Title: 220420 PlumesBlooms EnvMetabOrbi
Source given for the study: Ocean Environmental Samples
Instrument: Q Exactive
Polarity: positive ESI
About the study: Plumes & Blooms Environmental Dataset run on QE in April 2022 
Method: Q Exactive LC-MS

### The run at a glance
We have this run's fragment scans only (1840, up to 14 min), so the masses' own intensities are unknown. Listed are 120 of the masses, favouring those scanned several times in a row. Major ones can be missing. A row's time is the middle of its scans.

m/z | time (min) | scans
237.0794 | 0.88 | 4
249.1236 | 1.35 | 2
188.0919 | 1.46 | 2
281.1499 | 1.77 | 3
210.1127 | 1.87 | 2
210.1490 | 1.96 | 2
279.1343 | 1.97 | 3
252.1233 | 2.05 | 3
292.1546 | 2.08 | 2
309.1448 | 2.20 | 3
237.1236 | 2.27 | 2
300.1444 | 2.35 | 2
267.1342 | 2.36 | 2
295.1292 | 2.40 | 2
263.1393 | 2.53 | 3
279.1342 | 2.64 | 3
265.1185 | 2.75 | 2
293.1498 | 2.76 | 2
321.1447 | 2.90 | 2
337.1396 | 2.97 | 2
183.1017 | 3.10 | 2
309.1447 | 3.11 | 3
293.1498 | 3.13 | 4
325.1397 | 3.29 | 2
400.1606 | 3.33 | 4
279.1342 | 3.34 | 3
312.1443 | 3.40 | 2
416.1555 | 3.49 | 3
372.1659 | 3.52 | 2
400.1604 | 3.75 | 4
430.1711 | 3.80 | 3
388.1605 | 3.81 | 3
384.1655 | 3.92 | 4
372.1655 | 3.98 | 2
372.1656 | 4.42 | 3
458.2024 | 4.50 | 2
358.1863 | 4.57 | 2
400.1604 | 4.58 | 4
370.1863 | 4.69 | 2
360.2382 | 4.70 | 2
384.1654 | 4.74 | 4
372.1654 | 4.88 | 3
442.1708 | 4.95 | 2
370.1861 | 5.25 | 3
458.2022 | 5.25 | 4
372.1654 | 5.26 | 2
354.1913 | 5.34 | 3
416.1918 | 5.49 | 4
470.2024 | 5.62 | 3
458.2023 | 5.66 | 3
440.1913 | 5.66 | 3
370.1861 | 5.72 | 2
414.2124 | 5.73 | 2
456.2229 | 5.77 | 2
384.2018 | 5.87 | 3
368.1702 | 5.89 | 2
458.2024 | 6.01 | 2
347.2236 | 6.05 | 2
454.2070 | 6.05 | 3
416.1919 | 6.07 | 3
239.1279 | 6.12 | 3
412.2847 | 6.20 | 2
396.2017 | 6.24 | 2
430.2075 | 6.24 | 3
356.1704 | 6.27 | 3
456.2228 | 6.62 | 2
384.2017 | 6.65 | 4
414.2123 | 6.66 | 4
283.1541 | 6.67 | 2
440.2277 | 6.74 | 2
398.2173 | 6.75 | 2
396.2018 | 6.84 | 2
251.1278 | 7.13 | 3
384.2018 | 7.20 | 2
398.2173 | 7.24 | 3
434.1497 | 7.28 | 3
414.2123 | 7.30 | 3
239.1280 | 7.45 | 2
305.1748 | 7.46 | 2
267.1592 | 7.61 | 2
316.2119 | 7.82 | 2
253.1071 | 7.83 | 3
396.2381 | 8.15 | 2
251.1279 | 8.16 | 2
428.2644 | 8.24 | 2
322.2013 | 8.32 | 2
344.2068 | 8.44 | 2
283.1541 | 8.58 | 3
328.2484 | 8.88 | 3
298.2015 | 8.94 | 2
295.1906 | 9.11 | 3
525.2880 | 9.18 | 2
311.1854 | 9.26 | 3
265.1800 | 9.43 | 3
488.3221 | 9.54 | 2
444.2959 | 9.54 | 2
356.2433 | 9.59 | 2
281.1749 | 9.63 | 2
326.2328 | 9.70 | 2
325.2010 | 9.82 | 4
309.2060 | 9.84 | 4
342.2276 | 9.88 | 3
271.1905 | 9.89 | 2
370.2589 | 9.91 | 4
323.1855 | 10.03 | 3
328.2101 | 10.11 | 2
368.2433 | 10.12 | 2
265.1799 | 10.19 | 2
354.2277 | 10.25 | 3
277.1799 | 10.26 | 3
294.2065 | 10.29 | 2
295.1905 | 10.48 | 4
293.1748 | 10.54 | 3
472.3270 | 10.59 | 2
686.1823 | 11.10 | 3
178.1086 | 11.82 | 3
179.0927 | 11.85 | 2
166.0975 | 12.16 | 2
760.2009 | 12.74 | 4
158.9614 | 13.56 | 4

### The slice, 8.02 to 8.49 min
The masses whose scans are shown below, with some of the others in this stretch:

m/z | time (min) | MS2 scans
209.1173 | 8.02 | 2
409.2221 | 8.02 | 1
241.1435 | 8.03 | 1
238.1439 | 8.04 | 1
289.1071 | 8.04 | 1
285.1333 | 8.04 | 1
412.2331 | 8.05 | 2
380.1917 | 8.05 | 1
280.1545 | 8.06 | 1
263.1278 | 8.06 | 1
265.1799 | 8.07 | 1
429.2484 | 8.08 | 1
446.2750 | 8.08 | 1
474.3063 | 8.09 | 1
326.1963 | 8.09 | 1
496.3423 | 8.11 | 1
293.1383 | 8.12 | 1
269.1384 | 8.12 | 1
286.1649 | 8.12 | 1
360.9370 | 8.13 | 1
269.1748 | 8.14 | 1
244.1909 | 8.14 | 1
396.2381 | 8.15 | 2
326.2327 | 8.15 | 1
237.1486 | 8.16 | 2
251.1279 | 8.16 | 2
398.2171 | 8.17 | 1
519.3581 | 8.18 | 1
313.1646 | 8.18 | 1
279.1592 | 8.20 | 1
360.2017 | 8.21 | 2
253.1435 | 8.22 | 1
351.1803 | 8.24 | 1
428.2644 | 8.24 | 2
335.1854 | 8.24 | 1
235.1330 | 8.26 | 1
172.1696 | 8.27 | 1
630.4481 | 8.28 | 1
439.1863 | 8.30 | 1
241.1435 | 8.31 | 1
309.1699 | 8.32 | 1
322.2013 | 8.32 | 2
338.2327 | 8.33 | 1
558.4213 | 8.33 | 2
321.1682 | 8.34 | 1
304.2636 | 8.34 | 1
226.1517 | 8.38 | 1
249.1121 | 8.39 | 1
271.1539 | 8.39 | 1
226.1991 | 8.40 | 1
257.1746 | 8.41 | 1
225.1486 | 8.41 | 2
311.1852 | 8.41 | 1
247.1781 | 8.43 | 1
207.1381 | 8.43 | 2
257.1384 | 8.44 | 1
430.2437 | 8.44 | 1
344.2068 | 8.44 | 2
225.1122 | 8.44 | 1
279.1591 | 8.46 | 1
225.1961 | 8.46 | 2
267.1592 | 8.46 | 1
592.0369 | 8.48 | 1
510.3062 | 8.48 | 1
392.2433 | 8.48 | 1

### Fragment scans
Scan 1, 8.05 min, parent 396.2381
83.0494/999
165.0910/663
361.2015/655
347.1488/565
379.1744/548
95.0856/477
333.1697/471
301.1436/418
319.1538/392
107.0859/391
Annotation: Ion C21H34NO6+, likely [M+NH4]+ of C21H30O6; structure open. Estimated probability 0.92.
Annotated peaks:
83.0494 = C5H7O+
95.0856 = C7H11+
107.0859 = C8H11+
165.0910 = C10H13O2+
301.1436 = C18H21O4+
319.1538 = C18H23O5+
333.1697 = C19H25O5+
361.2015 = C21H29O5+ (loss of H2O + NH3)

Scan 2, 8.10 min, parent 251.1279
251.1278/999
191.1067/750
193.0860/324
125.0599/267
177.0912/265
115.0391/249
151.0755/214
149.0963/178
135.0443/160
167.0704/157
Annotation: Ion formula C14H19O4+; adduct and structure open. Estimated probability 1.00.
Annotated peaks:
115.0391 = C5H7O3+
125.0599 = C7H9O2+
135.0443 = C8H7O2+
149.0963 = C10H13O+
151.0755 = C9H11O2+
167.0704 = C9H11O3+ (loss of C5H8O)
177.0912 = C11H13O2+ (loss of C3H6O2)
191.1067 = C12H15O2+ (loss of C2H4O2)
193.0860 = C11H13O3+ (loss of C3H6O)
251.1278 = C14H19O4+ (precursor)

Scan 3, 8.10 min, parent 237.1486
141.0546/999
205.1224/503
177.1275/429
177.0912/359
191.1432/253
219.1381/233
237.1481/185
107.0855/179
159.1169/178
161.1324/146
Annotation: Ion formula C14H21O3+; adduct and structure open. Estimated probability 1.00.
Annotated peaks:
107.0855 = C8H11+
141.0546 = C7H9O3+ (loss of C7H12)
159.1169 = C12H15+ (loss of C2H6O3)
161.1324 = C12H17+ (loss of C2H4O3)
177.0912 = C11H13O2+ (loss of C3H8O)
177.1275 = C12H17O+ (loss of C2H4O2)
191.1432 = C13H19O+ (loss of CH2O2)
205.1224 = C13H17O2+ (loss of CH4O)
219.1381 = C14H19O2+ (loss of H2O)
237.1481 = C14H21O3+ (precursor)

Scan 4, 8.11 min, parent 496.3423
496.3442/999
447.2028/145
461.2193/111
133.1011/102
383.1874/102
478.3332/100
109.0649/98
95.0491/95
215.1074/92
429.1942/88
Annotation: Ion formula C31H46NO4+; adduct and structure open. This scan alone may not settle the call. Estimated probability 0.96.
Annotated peaks:
95.0491 = C6H7O+
109.0649 = C7H9O+
133.1011 = C10H13+
215.1074 = C14H15O2+
478.3332 = C31H44NO3+ (loss of H2O)
496.3442 = C31H46NO4+ (precursor)

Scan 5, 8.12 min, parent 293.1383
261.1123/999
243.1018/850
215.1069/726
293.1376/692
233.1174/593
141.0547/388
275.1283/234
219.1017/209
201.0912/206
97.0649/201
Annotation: Ion formula C16H21O5+; adduct and structure open. Estimated probability 1.00.
Annotated peaks:
97.0649 = C6H9O+
141.0547 = C7H9O3+
201.0912 = C13H13O2+ (loss of C3H8O3)
215.1069 = C14H15O2+ (loss of C2H6O3)
219.1017 = C13H15O3+ (loss of C3H6O2)
233.1174 = C14H17O3+ (loss of C2H4O2)
243.1018 = C15H15O3+
261.1123 = C15H17O4+ (loss of CH4O)
275.1283 = C16H19O4+ (loss of H2O)
293.1376 = C16H21O5+ (precursor)

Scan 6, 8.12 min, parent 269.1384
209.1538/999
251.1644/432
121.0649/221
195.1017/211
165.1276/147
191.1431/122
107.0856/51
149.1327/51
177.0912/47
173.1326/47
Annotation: Ion C14H21O5+, likely [M+H]+ of C14H20O5; structure open. Estimated probability 0.90.
Annotated peaks:
107.0856 = C8H11+
121.0649 = C8H9O+
149.1327 = C11H17+
165.1276 = C11H17O+
173.1326 = C13H17+ (loss of CH4O5)
177.0912 = C11H13O2+ (loss of C3H8O3)
191.1431 = C13H19O+ (loss of CH2O4)
195.1017 = C11H15O3+ (loss of C3H6O2)

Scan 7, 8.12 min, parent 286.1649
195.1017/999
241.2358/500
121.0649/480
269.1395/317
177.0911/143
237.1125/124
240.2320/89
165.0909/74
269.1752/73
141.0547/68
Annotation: Ion C14H24NO5+, likely [M+NH4]+ of C14H20O5; structure open. Estimated probability 0.99.
Annotated peaks:
121.0649 = C8H9O+
141.0547 = C7H9O3+
165.0909 = C10H13O2+
177.0911 = C11H13O2+
195.1017 = C11H15O3+ (loss of C3H9NO2)
237.1125 = C13H17O4+
269.1395 = C14H21O5+ (loss of NH3)
Possible structures for C14H20O5 [M+NH4]+ (probability):
COC(=O)CC=CCC1C(=O)CCC1CC(=O)OC (0.15)
methyl 5-[5-(3-methoxy-3-oxopropyl)furan-2-yl]pentanoate, COC(=O)CCCCc1ccc(CCC(=O)OC)o1 (0.11)
COC(=O)CCc1oc(CCC(=O)OC)c(C)c1C (0.09)
COC(=O)CCC1=CC(CCC(=O)OC)CCC1=O (0.05)
other (0.60)

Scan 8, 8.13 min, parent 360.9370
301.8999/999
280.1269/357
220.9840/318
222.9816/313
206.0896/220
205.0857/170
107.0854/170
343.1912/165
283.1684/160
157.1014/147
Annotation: Low-mass fragments fit 157.1014 C12H13+, 107.0854 C8H11+.

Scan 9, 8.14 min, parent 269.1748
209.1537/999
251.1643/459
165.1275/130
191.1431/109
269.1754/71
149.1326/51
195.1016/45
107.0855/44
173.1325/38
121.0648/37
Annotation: Ion C15H25O4+, likely [M+H]+ of C15H24O4; structure open. Estimated probability 0.93.
Annotated peaks:
107.0855 = C8H11+
149.1326 = C11H17+
165.1275 = C11H17O+
191.1431 = C13H19O+ (loss of C2H6O3)
195.1016 = C11H15O3+ (loss of C4H10O)
209.1537 = C13H21O2+ (loss of C2H4O2)
251.1643 = C15H23O3+ (loss of H2O)
269.1754 = C15H25O4+ (precursor)

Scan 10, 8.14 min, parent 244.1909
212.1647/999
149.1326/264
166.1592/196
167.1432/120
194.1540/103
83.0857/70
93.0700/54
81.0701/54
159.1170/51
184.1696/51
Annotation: Ion C13H26NO3+, likely [M+H]+ of C13H25NO3; structure open. Estimated probability 1.00.
Annotated peaks:
81.0701 = C6H9+
83.0857 = C6H11+
93.0700 = C7H9+
149.1326 = C11H17+
159.1170 = C12H15+
166.1592 = C11H20N+ (loss of C2H6O3)
167.1432 = C11H19O+ (loss of C2H7NO2)
184.1696 = C11H22NO+ (loss of C2H4O2)
194.1540 = C12H20NO+
212.1647 = C12H22NO2+ (loss of CH4O)

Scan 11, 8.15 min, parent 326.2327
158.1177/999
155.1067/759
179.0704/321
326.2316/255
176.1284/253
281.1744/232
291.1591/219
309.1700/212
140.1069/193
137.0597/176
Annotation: Ion formula C18H32NO4+; adduct and structure open. Estimated probability 1.00.
Annotated peaks:
137.0597 = C8H9O2+
140.1069 = C8H14NO+
155.1067 = C9H15O2+
158.1177 = C8H16NO2+
176.1284 = C8H18NO3+
179.0704 = C10H11O3+
281.1744 = C16H25O4+ (loss of C2H7N)
326.2316 = C18H32NO4+ (precursor)

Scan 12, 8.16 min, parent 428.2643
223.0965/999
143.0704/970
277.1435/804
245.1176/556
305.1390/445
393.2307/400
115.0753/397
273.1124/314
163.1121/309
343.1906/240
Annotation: Ion C22H38NO7+, likely [M+NH4]+ of C22H34O7; structure open. Estimated probability 0.71.
Annotated peaks:
115.0753 = C6H11O2+
143.0704 = C7H11O3+
163.1121 = C11H15O+
223.0965 = C12H15O4+
343.1906 = C21H27O4+

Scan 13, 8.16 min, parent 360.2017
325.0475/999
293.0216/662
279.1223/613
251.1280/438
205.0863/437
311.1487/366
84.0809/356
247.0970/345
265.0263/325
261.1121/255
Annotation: Ion formula C17H30NO7+; adduct and structure open. This scan alone may not settle the call.

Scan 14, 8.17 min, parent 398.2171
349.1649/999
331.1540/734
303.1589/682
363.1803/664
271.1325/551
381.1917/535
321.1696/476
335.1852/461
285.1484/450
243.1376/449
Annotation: Ion C20H32NO7+, likely [M+NH4]+ of C20H28O7; structure open. Estimated probability 0.94.
Annotated peaks:
271.1325 = C17H19O3+
285.1484 = C18H21O3+
303.1589 = C18H23O4+
321.1696 = C18H25O5+ (loss of C2H7NO2)
331.1540 = C19H23O5+
335.1852 = C19H27O5+ (loss of CH5NO2)
349.1649 = C19H25O6+
363.1803 = C20H27O6+ (loss of H2O + NH3)
381.1917 = C20H29O7+ (loss of NH3)

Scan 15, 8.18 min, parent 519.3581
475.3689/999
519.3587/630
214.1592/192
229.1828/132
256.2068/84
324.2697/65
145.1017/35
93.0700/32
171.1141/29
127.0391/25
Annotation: Ion C33H47N2O3+, likely [M+H]+ of C33H46N2O3; structure open. Estimated probability 0.70.
Annotated peaks:
214.1592 = C15H20N+
229.1828 = C16H23N+•
256.2068 = C18H26N+
324.2697 = C23H34N+
475.3689 = C32H47N2O+ (loss of CO2)
519.3587 = C33H47N2O3+ (precursor)

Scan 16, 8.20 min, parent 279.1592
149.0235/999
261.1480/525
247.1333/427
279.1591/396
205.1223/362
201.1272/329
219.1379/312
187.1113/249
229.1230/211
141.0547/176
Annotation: Ion C16H23O4+, likely [M+H]+ of C16H22O4; structure open. Estimated probability 0.83.
Annotated peaks:
141.0547 = C7H9O3+
149.0235 = C8H5O3+
187.1113 = C13H15O+ (loss of C3H8O3)
201.1272 = C14H17O+ (loss of C2H6O3)
205.1223 = C13H17O2+ (loss of C3H6O2)
219.1379 = C14H19O2+ (loss of C2H4O2)
229.1230 = C15H17O2+
247.1333 = C15H19O3+ (loss of CH4O)
261.1480 = C16H21O3+ (loss of H2O)
279.1591 = C16H23O4+ (precursor)

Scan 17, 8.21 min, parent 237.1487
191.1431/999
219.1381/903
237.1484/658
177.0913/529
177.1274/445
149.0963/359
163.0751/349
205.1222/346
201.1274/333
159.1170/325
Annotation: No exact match. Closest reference: Damsin, C=C1C(=O)OC2C1CCC(C)C1CCC(=O)C12C ([M+H]+ 249.1485), shifted by -12.0000 (-C). Ion C14H21O3+, neutral C14H20O3. Treat the relationship as a lead only.
Annotated peaks:
149.0963 = C10H13O+ (loss of C4H8O2)
159.1170 = C12H15+ (loss of C2H6O3)
163.0751 = C10H11O2+ (loss of C4H10O)
177.0913 = C11H13O2+ (loss of C3H8O)
177.1274 = C12H17O+ (loss of C2H4O2)
191.1431 = C13H19O+ (loss of CH2O2)
201.1274 = C14H17O+ (loss of 2 H2O)
219.1381 = C14H19O2+ (loss of H2O)
237.1484 = C14H21O3+ (precursor)

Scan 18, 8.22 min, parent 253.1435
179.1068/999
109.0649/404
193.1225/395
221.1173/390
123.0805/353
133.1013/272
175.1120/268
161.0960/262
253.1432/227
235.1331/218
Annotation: Ion formula C14H21O4+; adduct and structure open. Estimated probability 1.00.
Annotated peaks:
109.0649 = C7H9O+
123.0805 = C8H11O+
133.1013 = C10H13+
161.0960 = C11H13O+ (loss of C3H8O3)
175.1120 = C12H15O+ (loss of C2H6O3)
179.1068 = C11H15O2+ (loss of C3H6O2)
193.1225 = C12H17O2+ (loss of C2H4O2)
221.1173 = C13H17O3+ (loss of CH4O)
235.1331 = C14H19O3+ (loss of H2O)
253.1432 = C14H21O4+ (precursor)

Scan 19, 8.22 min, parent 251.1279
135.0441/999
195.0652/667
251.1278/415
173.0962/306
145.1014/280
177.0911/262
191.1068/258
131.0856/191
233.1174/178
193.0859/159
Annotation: Elutes with scan 7, and together they fit one molecule, C14H20O5, as [M+NH4]+ there and [M+H-H2O]+ here. So this ion is probably C14H19O4+.
Annotated peaks:
131.0856 = C10H11+
135.0441 = C8H7O2+
145.1014 = C11H13+
173.0962 = C12H13O+ (loss of C2H6O3)
177.0911 = C11H13O2+ (loss of C3H6O2)
191.1068 = C12H15O2+ (loss of C2H4O2)
193.0859 = C11H13O3+ (loss of C3H6O)
195.0652 = C10H11O4+ (loss of C4H8)
233.1174 = C14H17O3+ (loss of H2O)
251.1278 = C14H19O4+ (precursor)

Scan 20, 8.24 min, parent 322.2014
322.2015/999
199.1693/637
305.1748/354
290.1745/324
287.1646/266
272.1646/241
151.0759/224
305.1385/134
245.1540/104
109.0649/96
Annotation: Ion formula C18H28NO4+; adduct and structure open. Estimated probability 0.99.
Annotated peaks:
109.0649 = C7H9O+
151.0759 = C9H11O2+
199.1693 = C12H23O2+
245.1540 = C16H21O2+ (loss of C2H7NO2)
272.1646 = C17H22NO2+
287.1646 = C18H23O3+ (loss of H2O + NH3)
290.1745 = C17H24NO3+ (loss of CH4O)
305.1748 = C18H25O4+ (loss of NH3)
322.2015 = C18H28NO4+ (precursor)

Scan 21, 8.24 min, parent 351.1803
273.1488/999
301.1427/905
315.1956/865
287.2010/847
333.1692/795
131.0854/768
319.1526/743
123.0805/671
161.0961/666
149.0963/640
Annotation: Ion formula C19H27O6+; adduct and structure open. Estimated probability 0.99.
Annotated peaks:
123.0805 = C8H11O+
131.0854 = C10H11+
149.0963 = C10H13O+
161.0961 = C11H13O+
273.1488 = C17H21O3+ (loss of C2H6O3)
301.1427 = C18H21O4+
333.1692 = C19H25O5+ (loss of H2O)

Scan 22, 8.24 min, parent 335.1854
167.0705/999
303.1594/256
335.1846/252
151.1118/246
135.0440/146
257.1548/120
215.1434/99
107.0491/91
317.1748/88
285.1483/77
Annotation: Ion formula C19H27O5+; adduct and structure open. Estimated probability 1.00.
Annotated peaks:
107.0491 = C7H7O+
135.0440 = C8H7O2+
151.1118 = C10H15O+
167.0705 = C9H11O3+
215.1434 = C15H19O+
285.1483 = C18H21O3+
303.1594 = C18H23O4+ (loss of CH4O)
317.1748 = C19H25O4+ (loss of H2O)
335.1846 = C19H27O5+ (precursor)

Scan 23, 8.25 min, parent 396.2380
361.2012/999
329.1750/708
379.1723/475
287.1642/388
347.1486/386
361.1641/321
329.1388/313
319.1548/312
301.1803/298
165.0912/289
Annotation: Ion C21H34NO6+, likely [M+NH4]+ of C21H30O6; structure open. Estimated probability 0.95.
Annotated peaks:
165.0912 = C10H13O2+
287.1642 = C18H23O3+
301.1803 = C19H25O3+
319.1548 = C18H23O5+
329.1750 = C20H25O4+
361.2012 = C21H29O5+ (loss of H2O + NH3)

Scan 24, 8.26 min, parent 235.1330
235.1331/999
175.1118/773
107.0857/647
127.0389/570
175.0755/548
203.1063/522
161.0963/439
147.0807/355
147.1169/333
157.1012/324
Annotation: Ion formula C14H19O3+; adduct and structure open. Estimated probability 1.00.
Annotated peaks:
107.0857 = C8H11+
127.0389 = C6H7O3+
147.0807 = C10H11O+ (loss of C4H8O2)
147.1169 = C11H15+ (loss of C3H4O3)
157.1012 = C12H13+ (loss of C2H6O3)
161.0963 = C11H13O+ (loss of C3H6O2)
175.0755 = C11H11O2+ (loss of C3H8O)
175.1118 = C12H15O+ (loss of C2H4O2)
203.1063 = C13H15O2+ (loss of CH4O)
235.1331 = C14H19O3+ (precursor)

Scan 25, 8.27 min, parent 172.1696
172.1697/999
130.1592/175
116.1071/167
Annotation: Ion C10H22NO+, likely [M+H]+ of C10H21NO; structure open. Estimated probability 0.99. Class: Carboxylic acids and derivatives.
Annotated peaks:
116.1071 = C6H14NO+ (loss of C4H8)
130.1592 = C8H20N+ (loss of C2H2O)
172.1697 = C10H22NO+ (precursor)
Possible structures for C10H21NO [M+H]+ (probability):
N,N-Dibutylacetamide, CCCCN(CCCC)C(C)=O (0.39)
other (0.61)

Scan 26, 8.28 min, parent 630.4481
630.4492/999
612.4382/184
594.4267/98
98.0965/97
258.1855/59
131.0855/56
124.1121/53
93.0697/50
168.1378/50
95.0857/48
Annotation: Best ion formula, uncertain: C36H60N3O6+. This scan alone may not settle the call. Estimated probability 0.76.
Annotated peaks:
93.0697 = C7H9+
95.0857 = C7H11+
98.0965 = C6H12N+
124.1121 = C8H14N+
131.0855 = C10H11+
168.1378 = C10H18NO+
258.1855 = C17H24NO+
594.4267 = C36H56N3O4+ (loss of 2 H2O)
612.4382 = C36H58N3O5+ (loss of H2O)
630.4492 = C36H60N3O6+ (precursor)

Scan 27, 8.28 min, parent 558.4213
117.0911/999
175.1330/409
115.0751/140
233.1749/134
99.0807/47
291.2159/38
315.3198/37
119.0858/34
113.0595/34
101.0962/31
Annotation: Tentatively PPG (9), CC(O)COC(C)COC(C)COC(C)COC(C)COC(C)COC(C)COC(C)COC(C)CO (C27H56O10, [M+NH4]+). Estimated probability 0.65.
Annotated peaks:
99.0807 = C6H11O+
115.0751 = C6H11O2+
117.0911 = C6H13O2+
175.1330 = C9H19O3+
233.1749 = C12H25O4+
Possible structures for C27H56O10 [M+NH4]+ (probability):
PPG (9), CC(O)COC(C)COC(C)COC(C)COC(C)COC(C)COC(C)COC(C)COC(C)CO (0.65)
other (0.35)

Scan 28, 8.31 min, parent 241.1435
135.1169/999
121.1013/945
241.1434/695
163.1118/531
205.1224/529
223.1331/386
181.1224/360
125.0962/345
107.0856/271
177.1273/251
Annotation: Ion C13H21O4+, likely [M+H]+ of C13H20O4; structure open. Estimated probability 0.96.
Annotated peaks:
107.0856 = C8H11+
121.1013 = C9H13+
125.0962 = C8H13O+
135.1169 = C10H15+
163.1118 = C11H15O+ (loss of C2H6O3)
177.1273 = C12H17O+ (loss of CH2O2 + H2O)
181.1224 = C11H17O2+ (loss of C2H4O2)
205.1224 = C13H17O2+ (loss of 2 H2O)
223.1331 = C13H19O3+ (loss of H2O)
241.1434 = C13H21O4+ (precursor)

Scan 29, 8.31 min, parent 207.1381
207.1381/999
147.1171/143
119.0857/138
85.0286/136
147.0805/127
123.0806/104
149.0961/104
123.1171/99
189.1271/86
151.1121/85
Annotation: Ion formula C13H19O2+; adduct and structure open. Estimated probability 1.00.
Annotated peaks:
85.0286 = C4H5O2+
119.0857 = C9H11+ (loss of C4H8O2)
123.0806 = C8H11O+ (loss of C5H8O)
123.1171 = C9H15+ (loss of C4H4O2)
147.0805 = C10H11O+ (loss of C3H8O)
147.1171 = C11H15+ (loss of C2H4O2)
149.0961 = C10H13O+ (loss of C3H6O)
151.1121 = C10H15O+ (loss of C3H4O)
189.1271 = C13H17O+ (loss of H2O)
207.1381 = C13H19O2+ (precursor)

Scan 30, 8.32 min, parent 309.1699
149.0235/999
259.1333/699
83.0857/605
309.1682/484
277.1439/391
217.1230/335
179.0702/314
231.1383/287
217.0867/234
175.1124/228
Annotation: Ion C17H25O5+, likely [M+H]+ of C17H24O5; structure open. Estimated probability 0.94.
Annotated peaks:
83.0857 = C6H11+
149.0235 = C8H5O3+
175.1124 = C12H15O+
179.0702 = C10H11O3+
217.1230 = C14H17O2+ (loss of C3H8O3)
231.1383 = C15H19O2+ (loss of C2H6O3)
259.1333 = C16H19O3+
277.1439 = C16H21O4+ (loss of CH4O)
309.1682 = C17H25O5+ (precursor)

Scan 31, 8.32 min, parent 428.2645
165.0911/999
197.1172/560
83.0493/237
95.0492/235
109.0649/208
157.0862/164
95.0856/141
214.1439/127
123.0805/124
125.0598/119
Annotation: Ion formula C22H38NO7+; adduct and structure open. Estimated probability 1.00.
Annotated peaks:
83.0493 = C5H7O+
95.0492 = C6H7O+
95.0856 = C7H11+
109.0649 = C7H9O+
123.0805 = C8H11O+
125.0598 = C7H9O2+
157.0862 = C8H13O3+
165.0911 = C10H13O2+
197.1172 = C11H17O3+
214.1439 = C11H20NO3+

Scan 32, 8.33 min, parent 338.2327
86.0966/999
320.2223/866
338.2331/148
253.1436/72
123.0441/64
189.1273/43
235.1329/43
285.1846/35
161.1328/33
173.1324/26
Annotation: Ion C19H32NO4+, likely [M+H]+ of C19H31NO4; structure open. Estimated probability 0.83.
Annotated peaks:
86.0966 = C5H12N+
123.0441 = C7H7O2+
189.1273 = C13H17O+
235.1329 = C14H19O3+
253.1436 = C14H21O4+ (loss of C5H11N)
320.2223 = C19H30NO3+ (loss of H2O)
338.2331 = C19H32NO4+ (precursor)

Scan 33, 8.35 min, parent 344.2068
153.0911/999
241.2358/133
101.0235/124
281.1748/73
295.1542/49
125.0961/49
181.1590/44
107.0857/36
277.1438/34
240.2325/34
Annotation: Ion C17H30NO6+, likely [M+NH4]+ of C17H26O6; structure open. Estimated probability 0.96.
Annotated peaks:
101.0235 = C4H5O3+
125.0961 = C8H13O+
153.0911 = C9H13O2+
181.1590 = C12H21O+
281.1748 = C16H25O4+ (loss of CH5NO2)
295.1542 = C16H23O5+

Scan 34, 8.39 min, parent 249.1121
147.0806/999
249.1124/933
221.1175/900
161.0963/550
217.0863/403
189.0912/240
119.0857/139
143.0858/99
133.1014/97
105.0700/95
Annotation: Ion formula C14H17O4+; adduct and structure open. Estimated probability 1.00.
Annotated peaks:
105.0700 = C8H9+
119.0857 = C9H11+
133.1014 = C10H13+
143.0858 = C11H11+
147.0806 = C10H11O+
161.0963 = C11H13O+ (loss of C3H4O3)
189.0912 = C12H13O2+ (loss of C2H4O2)
217.0863 = C13H13O3+ (loss of CH4O)
221.1175 = C13H17O3+ (loss of CO)
249.1124 = C14H17O4+ (precursor)

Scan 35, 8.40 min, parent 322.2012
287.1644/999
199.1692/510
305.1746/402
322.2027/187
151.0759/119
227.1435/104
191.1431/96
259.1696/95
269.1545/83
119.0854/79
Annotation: Ion C18H28NO4+, likely [M+NH4]+ of C18H24O4; structure open. Estimated probability 0.92.
Annotated peaks:
119.0854 = C9H11+
151.0759 = C9H11O2+
191.1431 = C13H19O+
199.1692 = C12H23O2+
227.1435 = C16H19O+
259.1696 = C17H23O2+ (loss of CH5NO2)
269.1545 = C18H21O2+ (loss of 2 H2O + NH3)
287.1644 = C18H23O3+ (loss of H2O + NH3)
305.1746 = C18H25O4+ (loss of NH3)
322.2027 = C18H28NO4+ (precursor)

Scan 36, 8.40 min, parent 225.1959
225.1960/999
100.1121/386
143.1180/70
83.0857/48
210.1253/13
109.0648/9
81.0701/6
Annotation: Best structure, with high confidence: Dicyclohexylurea, O=C(NC1CCCCC1)NC1CCCCC1 (C13H24N2O, [M+H]+). Estimated probability 0.98. Class: Organic carbonic acids and derivatives.
Annotated peaks:
83.0857 = C6H11+
100.1121 = C6H14N+
143.1180 = C7H15N2O+ (loss of C6H10)
225.1960 = C13H25N2O+ (precursor)
Possible structures for C13H24N2O [M+H]+ (probability):
Dicyclohexylurea, O=C(NC1CCCCC1)NC1CCCCC1 (0.98)
other (0.02)

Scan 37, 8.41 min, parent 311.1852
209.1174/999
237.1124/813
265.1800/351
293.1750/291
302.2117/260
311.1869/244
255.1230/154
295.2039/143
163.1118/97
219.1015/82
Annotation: Ion formula C17H27O5+; adduct and structure open. Estimated probability 0.94.
Annotated peaks:
163.1118 = C11H15O+
209.1174 = C12H17O3+
237.1124 = C13H17O4+ (loss of C4H10O)
255.1230 = C13H19O5+ (loss of C4H8)
265.1800 = C16H25O3+ (loss of CH2O2)
293.1750 = C17H25O4+ (loss of H2O)
311.1869 = C17H27O5+ (precursor)

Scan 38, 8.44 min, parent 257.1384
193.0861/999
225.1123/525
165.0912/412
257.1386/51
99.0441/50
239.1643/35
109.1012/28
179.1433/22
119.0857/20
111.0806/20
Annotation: Ion C13H21O5+, likely [M+H]+ of C13H20O5; structure open. Estimated probability 0.94.
Annotated peaks:
99.0441 = C5H7O2+
165.0912 = C10H13O2+ (loss of C3H8O3)
193.0861 = C11H13O3+
225.1123 = C12H17O4+ (loss of CH4O)
257.1386 = C13H21O5+ (precursor)

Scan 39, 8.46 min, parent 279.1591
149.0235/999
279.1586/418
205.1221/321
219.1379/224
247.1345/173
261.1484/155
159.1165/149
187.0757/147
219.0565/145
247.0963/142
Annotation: Ion C16H23O4+, likely [M+H]+ of C16H22O4; structure open. Estimated probability 0.89.
Annotated peaks:
149.0235 = C8H5O3+
159.1165 = C12H15+
205.1221 = C13H17O2+ (loss of C3H6O2)
219.1379 = C14H19O2+ (loss of C2H4O2)
261.1484 = C16H21O3+ (loss of H2O)
279.1586 = C16H23O4+ (precursor)
Possible structures for C16H22O4 [M+H]+ (probability):
Dibutyl phthalate, CCCCOC(=O)c1ccccc1C(=O)OCCCC (0.08)
COC(=O)CC=C(C)C1=C(C)CCC2C(C)C(=O)OC12 (0.03)
other (0.89)

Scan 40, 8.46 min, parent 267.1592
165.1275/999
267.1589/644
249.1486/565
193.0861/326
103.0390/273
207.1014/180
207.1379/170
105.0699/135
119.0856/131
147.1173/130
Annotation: Ion formula C15H23O4+; adduct and structure open. Estimated probability 1.00.
Annotated peaks:
103.0390 = C4H7O3+
105.0699 = C8H9+
119.0856 = C9H11+
147.1173 = C11H15+
165.1275 = C11H17O+
193.0861 = C11H13O3+ (loss of C4H10O)
207.1014 = C12H15O3+ (loss of C3H8O)
207.1379 = C13H19O2+ (loss of C2H4O2)
249.1486 = C15H21O3+ (loss of H2O)
267.1589 = C15H23O4+ (precursor)

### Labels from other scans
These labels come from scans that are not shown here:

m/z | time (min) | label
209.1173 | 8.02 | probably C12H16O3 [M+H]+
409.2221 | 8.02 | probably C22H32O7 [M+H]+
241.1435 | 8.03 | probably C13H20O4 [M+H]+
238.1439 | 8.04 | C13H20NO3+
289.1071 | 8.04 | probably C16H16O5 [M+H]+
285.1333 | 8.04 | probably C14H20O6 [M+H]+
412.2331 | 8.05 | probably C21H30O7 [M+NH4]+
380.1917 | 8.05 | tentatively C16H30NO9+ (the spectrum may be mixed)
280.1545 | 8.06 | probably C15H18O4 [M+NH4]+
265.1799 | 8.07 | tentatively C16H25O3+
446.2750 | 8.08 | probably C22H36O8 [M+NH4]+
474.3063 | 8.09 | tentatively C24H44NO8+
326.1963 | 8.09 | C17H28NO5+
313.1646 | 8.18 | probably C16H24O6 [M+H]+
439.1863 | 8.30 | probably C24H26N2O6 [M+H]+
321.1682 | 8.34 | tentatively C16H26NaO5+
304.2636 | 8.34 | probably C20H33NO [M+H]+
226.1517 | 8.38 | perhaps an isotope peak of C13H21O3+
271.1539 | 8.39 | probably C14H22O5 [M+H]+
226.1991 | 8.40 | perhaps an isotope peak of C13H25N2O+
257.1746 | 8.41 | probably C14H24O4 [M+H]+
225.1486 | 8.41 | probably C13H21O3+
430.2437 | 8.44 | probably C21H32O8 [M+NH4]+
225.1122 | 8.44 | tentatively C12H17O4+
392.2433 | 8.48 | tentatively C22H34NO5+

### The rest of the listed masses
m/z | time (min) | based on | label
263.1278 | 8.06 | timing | probably [M+H]+ of the molecule that gives 280.1545 (C15H18O4)
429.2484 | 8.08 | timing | probably [M+H]+ of the molecule that gives 446.2750 (C22H36O8)
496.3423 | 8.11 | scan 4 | probably C31H46NO4+
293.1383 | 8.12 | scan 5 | C16H21O5+
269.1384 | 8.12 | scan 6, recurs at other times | probably C14H20O5 [M+H]+ (perhaps background, or a peak's tail)
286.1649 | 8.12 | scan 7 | probably C14H20O5 [M+NH4]+
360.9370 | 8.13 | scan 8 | unlabelled
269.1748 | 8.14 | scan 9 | probably C15H24O4 [M+H]+
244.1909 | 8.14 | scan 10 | probably C13H25NO3 [M+H]+
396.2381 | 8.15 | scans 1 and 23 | probably C21H30O6 [M+NH4]+
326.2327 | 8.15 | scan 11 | C18H32NO4+
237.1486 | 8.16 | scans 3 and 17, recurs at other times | probably C14H20O3 [M+H]+ (perhaps background, or a peak's tail)
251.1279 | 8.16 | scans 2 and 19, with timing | probably [M+H-H2O]+ of the molecule that gives 286.1649 (C14H20O5)
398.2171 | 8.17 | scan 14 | probably C20H28O7 [M+NH4]+
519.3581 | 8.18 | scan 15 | probably C33H46N2O3 [M+H]+
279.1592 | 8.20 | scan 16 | probably C16H22O4 [M+H]+
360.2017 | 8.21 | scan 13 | probably C17H30NO7+
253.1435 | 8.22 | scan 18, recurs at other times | C14H21O4+ (perhaps background, or a peak's tail)
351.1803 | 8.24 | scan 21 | C19H27O6+
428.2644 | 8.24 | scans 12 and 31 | probably C22H34O7 [M+NH4]+
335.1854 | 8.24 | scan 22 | C19H27O5+
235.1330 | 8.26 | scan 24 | C14H19O3+
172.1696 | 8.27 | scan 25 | probably C10H21NO [M+H]+
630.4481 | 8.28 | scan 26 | tentatively C36H60N3O6+
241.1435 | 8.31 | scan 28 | probably C13H20O4 [M+H]+
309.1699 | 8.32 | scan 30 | probably C17H24O5 [M+H]+
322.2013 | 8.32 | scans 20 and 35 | probably C18H24O4 [M+NH4]+
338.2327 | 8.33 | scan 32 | probably C19H31NO4 [M+H]+
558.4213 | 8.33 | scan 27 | tentatively PPG (9), C27H56O10 [M+NH4]+, usually a lab contaminant
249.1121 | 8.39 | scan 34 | C14H17O4+
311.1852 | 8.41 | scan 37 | C17H27O5+
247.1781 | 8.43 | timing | probably [M+Na]+ of the molecule that gives 225.1961 (Dicyclohexylurea), usually a lab contaminant
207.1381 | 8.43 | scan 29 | C13H19O2+
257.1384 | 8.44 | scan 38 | probably C13H20O5 [M+H]+
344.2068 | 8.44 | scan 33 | probably C17H26O6 [M+NH4]+
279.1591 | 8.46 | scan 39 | probably C16H22O4 [M+H]+
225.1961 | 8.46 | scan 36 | Dicyclohexylurea, C13H24N2O [M+H]+, usually a lab contaminant
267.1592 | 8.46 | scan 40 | C15H23O4+
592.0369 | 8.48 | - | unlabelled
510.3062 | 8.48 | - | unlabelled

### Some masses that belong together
- At 8.06 min, 2 masses probably come from one molecule, C15H18O4: 280.1545 [M+NH4]+ and 263.1278 [M+H]+.
- At 8.08 min, 2 masses probably come from one molecule, C22H36O8: 446.2750 [M+NH4]+ and 429.2484 [M+H]+.
- At 8.12 min, 2 masses probably come from one molecule, C14H20O5: 286.1649 [M+NH4]+ and 251.1279 [M+H-H2O]+.
- At 8.46 min, 2 masses probably come from one molecule, Dicyclohexylurea (C13H24N2O), usually a lab contaminant: 225.1961 [M+H]+ and 247.1781 [M+Na]+.